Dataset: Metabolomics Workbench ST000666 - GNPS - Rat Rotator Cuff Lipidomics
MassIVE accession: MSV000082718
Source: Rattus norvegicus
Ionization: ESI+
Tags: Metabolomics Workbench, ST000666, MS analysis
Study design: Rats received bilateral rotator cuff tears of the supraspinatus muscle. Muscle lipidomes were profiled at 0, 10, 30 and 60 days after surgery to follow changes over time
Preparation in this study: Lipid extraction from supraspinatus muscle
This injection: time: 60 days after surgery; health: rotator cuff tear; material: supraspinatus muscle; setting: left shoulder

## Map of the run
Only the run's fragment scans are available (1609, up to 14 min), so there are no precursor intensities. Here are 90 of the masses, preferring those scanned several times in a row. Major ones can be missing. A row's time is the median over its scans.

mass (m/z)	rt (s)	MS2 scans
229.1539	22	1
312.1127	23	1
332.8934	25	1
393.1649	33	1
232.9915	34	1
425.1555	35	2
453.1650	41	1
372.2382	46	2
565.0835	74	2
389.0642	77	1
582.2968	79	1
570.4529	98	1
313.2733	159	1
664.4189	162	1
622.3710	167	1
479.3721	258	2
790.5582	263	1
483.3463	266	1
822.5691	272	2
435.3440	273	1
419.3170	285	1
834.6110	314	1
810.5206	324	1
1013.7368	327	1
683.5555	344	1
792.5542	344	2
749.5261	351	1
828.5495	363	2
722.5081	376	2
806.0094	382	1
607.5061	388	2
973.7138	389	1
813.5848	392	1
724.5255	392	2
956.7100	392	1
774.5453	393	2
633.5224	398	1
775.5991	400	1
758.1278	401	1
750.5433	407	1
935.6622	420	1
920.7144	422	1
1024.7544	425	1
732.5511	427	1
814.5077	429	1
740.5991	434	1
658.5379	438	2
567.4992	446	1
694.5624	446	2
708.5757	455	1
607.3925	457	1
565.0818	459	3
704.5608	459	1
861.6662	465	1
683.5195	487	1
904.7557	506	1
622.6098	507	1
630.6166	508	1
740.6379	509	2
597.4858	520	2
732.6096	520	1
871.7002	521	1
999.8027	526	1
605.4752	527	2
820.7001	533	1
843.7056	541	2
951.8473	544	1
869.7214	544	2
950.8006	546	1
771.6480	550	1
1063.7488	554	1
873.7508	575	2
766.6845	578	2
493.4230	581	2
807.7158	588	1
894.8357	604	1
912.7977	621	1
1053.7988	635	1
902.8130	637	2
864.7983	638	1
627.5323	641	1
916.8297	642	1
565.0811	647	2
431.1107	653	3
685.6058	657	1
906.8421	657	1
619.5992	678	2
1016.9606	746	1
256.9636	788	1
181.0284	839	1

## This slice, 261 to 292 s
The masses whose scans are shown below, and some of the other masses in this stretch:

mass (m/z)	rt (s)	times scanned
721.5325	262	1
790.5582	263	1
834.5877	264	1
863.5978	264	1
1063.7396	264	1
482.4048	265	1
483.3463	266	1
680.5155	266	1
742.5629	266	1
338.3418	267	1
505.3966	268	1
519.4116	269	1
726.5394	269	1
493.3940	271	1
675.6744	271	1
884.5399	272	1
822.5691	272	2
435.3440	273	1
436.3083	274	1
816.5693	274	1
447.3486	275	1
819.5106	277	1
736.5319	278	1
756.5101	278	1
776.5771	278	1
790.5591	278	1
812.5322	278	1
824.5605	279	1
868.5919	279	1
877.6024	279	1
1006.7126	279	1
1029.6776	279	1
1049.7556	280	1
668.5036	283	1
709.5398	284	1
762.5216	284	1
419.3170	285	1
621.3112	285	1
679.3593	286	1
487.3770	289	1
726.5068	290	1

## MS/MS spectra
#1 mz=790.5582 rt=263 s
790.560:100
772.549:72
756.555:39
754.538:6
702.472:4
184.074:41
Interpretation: Best ion formula, uncertain: C42H81NO10P+. Confidence 0.69.
Peak assignments: 790.560 C42H81NO10P+ (precursor) | 772.549 C42H79NO9P+ (loss of H2O) | 754.538 C42H77NO8P+ (loss of 2 H2O) | 702.472 C37H69NO9P+ (loss of C5H12O) | 184.074 C5H15NO4P+

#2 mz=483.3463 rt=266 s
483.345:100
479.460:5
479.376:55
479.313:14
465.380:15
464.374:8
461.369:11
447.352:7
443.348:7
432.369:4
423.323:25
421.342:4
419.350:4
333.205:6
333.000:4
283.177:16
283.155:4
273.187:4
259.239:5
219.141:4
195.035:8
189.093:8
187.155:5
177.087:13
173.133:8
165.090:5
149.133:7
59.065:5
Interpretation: By mass alone: 173.133 C13H17+, 149.133 C11H17+. No formula scored well. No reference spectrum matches.

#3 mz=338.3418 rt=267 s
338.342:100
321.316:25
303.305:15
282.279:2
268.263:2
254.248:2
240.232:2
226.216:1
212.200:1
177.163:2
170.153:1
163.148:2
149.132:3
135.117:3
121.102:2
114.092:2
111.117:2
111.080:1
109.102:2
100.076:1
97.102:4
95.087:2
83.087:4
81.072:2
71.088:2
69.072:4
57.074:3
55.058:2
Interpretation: The ion is C22H44NO+. Confidence 1.00. Likely class: Fatty Acyls.
Peak assignments: 338.342 C22H44NO+ (precursor) | 321.316 C22H41O+ (loss of NH3) | 303.305 C22H39+ (loss of H2O + NH3) | 282.279 C18H36NO+ (loss of C4H8) | 268.263 C17H34NO+ (loss of C5H10) | 254.248 C16H32NO+ (loss of C6H12) | 240.232 C15H30NO+ (loss of C7H14) | 226.216 C14H28NO+ | 212.200 C13H26NO+ | 177.163 C13H21+ | 170.153 C10H20NO+ | 163.148 C12H19+ | 149.132 C11H17+ | 135.117 C10H15+ | 121.102 C9H13+ | 114.092 C6H12NO+ | 111.117 C8H15+ | 111.080 C7H11O+ | 109.102 C8H13+ | 100.076 C5H10NO+ | 97.102 C7H13+ | 95.087 C7H11+

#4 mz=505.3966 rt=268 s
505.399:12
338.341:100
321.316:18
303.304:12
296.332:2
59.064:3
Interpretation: Ranked ion formulas (unconfirmed): C30H53N2O4+ 0.36. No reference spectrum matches.

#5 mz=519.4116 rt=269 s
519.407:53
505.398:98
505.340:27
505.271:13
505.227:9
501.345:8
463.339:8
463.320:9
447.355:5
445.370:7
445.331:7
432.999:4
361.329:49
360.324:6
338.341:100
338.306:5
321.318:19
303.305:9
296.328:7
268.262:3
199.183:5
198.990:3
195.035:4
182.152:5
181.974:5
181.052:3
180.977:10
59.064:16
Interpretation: Ranked ion formulas (unconfirmed): C31H55N2O4+ 0.10. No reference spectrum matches.

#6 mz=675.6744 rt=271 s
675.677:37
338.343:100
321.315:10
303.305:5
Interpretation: The ion is C44H87N2O2+. Confidence 0.98. Likely class: Fatty Acyls.
Peak assignments: 675.677 C44H87N2O2+ (precursor) | 338.343 C22H44NO+ | 321.315 C22H41O+ | 303.305 C22H39+

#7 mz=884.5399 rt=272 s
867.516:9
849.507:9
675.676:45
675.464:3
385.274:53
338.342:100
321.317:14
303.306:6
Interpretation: Best ion formula, uncertain: C50H79NO10P+. Confidence 0.65.
Peak assignments: 867.516 C50H76O10P+ (loss of NH3) | 849.507 C50H74O9P+ (loss of H2O + NH3) | 338.342 C22H44NO+ | 321.317 C22H41O+ | 303.306 C22H39+

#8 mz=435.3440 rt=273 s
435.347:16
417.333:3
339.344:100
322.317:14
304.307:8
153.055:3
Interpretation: Best ion formula, uncertain: C27H47O4+. A better scan would help confirm this. Much of the strong signal is not assigned to this ion.

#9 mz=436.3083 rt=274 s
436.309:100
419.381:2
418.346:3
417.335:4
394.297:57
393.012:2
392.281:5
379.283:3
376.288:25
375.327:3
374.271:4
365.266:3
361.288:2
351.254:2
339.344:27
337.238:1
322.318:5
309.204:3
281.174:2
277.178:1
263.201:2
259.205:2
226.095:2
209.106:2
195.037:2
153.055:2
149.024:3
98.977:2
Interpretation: Losses from the precursor: C2H2O to 394.297, C2H4O2 to 376.288. No formula scored well. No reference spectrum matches.

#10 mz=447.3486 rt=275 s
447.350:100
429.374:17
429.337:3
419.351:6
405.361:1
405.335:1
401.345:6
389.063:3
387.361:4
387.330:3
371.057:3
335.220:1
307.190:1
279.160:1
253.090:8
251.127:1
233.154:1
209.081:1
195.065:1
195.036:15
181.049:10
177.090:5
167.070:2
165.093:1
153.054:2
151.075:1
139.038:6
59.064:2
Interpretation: Losses from the precursor: H2O to 429.337, CH2O2 to 401.345, C2H4O2 to 387.330. No formula scored well. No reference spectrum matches.

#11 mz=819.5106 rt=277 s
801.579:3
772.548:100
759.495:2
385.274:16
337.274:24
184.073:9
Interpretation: Best ion formula, uncertain: C46H76O10P+.

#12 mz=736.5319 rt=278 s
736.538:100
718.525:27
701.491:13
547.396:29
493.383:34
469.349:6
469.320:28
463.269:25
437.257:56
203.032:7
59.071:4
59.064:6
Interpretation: Losses from the precursor: H2O to 718.525. Ranked ion formulas (unconfirmed): C49H70NO4+ 0.26. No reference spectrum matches.

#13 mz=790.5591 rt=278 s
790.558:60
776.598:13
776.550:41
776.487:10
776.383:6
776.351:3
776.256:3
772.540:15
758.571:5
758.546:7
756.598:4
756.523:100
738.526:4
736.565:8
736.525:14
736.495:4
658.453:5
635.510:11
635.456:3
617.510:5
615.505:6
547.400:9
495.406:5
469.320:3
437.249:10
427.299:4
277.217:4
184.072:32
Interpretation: Best ion formula, uncertain: C42H81NO10P+. Confidence 0.55. Likely class: Glycerophospholipids.
Peak assignments: 790.558 C42H81NO10P+ (precursor) | 776.550 C41H79NO10P+ (loss of CH2) | 756.523 C41H75NO9P+ | 738.526 C38H77NO10P+ (loss of C4H4) | 736.525 C42H75NO7P+ (loss of 3 H2O) | 495.406 C30H55O5+ | 277.217 C18H29O2+ | 184.072 C5H15NO4P+

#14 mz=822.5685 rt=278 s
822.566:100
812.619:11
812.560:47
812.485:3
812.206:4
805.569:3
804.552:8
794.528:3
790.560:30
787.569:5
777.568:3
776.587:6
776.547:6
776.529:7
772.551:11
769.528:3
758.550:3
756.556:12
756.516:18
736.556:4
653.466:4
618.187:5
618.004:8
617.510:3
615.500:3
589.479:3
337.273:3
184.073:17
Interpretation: Best ion formula, uncertain: C46H81NO9P+. A better scan would help confirm this.

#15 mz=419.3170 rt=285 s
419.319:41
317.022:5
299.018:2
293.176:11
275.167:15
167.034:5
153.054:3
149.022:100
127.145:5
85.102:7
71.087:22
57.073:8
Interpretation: [M+H]+ of C26H42O4; probably Diisononyl phthalate, CC(C)CCCCCCOC(=O)c1ccccc1C(=O)OCCCCCCC(C)C or a near isomer. Confidence 0.76. Likely class: Benzene and substituted derivatives.
Peak assignments: 419.319 C26H43O4+ (precursor) | 293.176 C17H25O4+ | 167.034 C8H7O4+ | 149.022 C8H5O3+ | 85.102 C6H13+

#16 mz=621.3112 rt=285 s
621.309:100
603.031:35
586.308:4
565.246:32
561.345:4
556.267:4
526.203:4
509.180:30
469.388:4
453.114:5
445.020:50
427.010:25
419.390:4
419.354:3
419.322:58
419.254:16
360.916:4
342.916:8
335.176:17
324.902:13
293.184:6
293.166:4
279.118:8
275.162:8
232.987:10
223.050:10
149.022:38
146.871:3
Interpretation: Best ion formula, uncertain: C33H51O7P2+. A better scan would help confirm this.

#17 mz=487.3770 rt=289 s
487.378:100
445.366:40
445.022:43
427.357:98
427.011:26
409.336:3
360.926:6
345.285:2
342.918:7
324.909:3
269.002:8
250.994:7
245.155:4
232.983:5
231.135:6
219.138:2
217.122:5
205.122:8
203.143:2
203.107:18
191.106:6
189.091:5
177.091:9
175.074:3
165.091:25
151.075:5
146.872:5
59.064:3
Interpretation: Best ion formula, uncertain: C31H51O4+. Confidence 0.88. Likely class: Prenol lipids.
Peak assignments: 487.378 C31H51O4+ (precursor) | 445.366 C29H49O3+ (loss of C2H2O) | 427.357 C29H47O2+ (loss of C2H4O2) | 217.122 C14H17O2+ | 205.122 C13H17O2+ | 203.107 C13H15O2+ | 191.106 C12H15O2+ | 189.091 C12H13O2+ | 177.091 C11H13O2+ | 165.091 C10H13O2+ | 151.075 C9H11O2+

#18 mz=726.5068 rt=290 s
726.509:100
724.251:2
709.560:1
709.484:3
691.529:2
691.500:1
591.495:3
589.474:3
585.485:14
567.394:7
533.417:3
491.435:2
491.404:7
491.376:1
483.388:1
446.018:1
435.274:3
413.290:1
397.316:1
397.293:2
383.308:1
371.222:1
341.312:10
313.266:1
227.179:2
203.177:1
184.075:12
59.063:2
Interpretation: Best ion formula, uncertain: C40H73NO8P+. Confidence 0.86. Likely class: Glycerophospholipids.
Peak assignments: 726.509 C40H73NO8P+ (precursor) | 709.484 C40H70O8P+ (loss of NH3) | 589.474 C37H66O3P+ | 585.485 C38H65O4+ | 533.417 C33H57O5+ | 491.376 C30H51O5+ | 397.293 C23H41O5+ | 227.179 C17H23+

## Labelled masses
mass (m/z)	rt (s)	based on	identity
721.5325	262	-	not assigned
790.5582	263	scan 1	tentatively C42H81NO10P+
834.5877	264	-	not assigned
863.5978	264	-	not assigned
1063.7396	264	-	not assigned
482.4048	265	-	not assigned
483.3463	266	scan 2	not assigned
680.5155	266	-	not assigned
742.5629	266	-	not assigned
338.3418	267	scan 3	C22H44NO+
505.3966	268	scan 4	not assigned
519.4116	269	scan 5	not assigned
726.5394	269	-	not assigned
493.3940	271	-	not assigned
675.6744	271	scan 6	C44H87N2O2+
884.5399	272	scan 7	tentatively C50H79NO10P+
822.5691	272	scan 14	tentatively C46H81NO9P+
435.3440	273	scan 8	tentatively C27H47O4+ (the spectrum may be mixed)
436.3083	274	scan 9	not assigned
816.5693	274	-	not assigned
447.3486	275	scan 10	not assigned
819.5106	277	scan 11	tentatively C46H76O10P+
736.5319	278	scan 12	not assigned
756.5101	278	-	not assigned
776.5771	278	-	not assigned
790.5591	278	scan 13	tentatively C42H81NO10P+
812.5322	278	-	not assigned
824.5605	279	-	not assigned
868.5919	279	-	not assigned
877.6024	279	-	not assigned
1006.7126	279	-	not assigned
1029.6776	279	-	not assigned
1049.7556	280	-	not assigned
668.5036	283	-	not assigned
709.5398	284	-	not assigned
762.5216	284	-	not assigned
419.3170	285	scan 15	likely Diisononyl phthalate or an isomer, C26H42O4 [M+H]+, usually a lab contaminant
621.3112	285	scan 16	tentatively C33H51O7P2+
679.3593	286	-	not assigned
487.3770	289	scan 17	tentatively C31H51O4+
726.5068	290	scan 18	tentatively C40H73NO8P+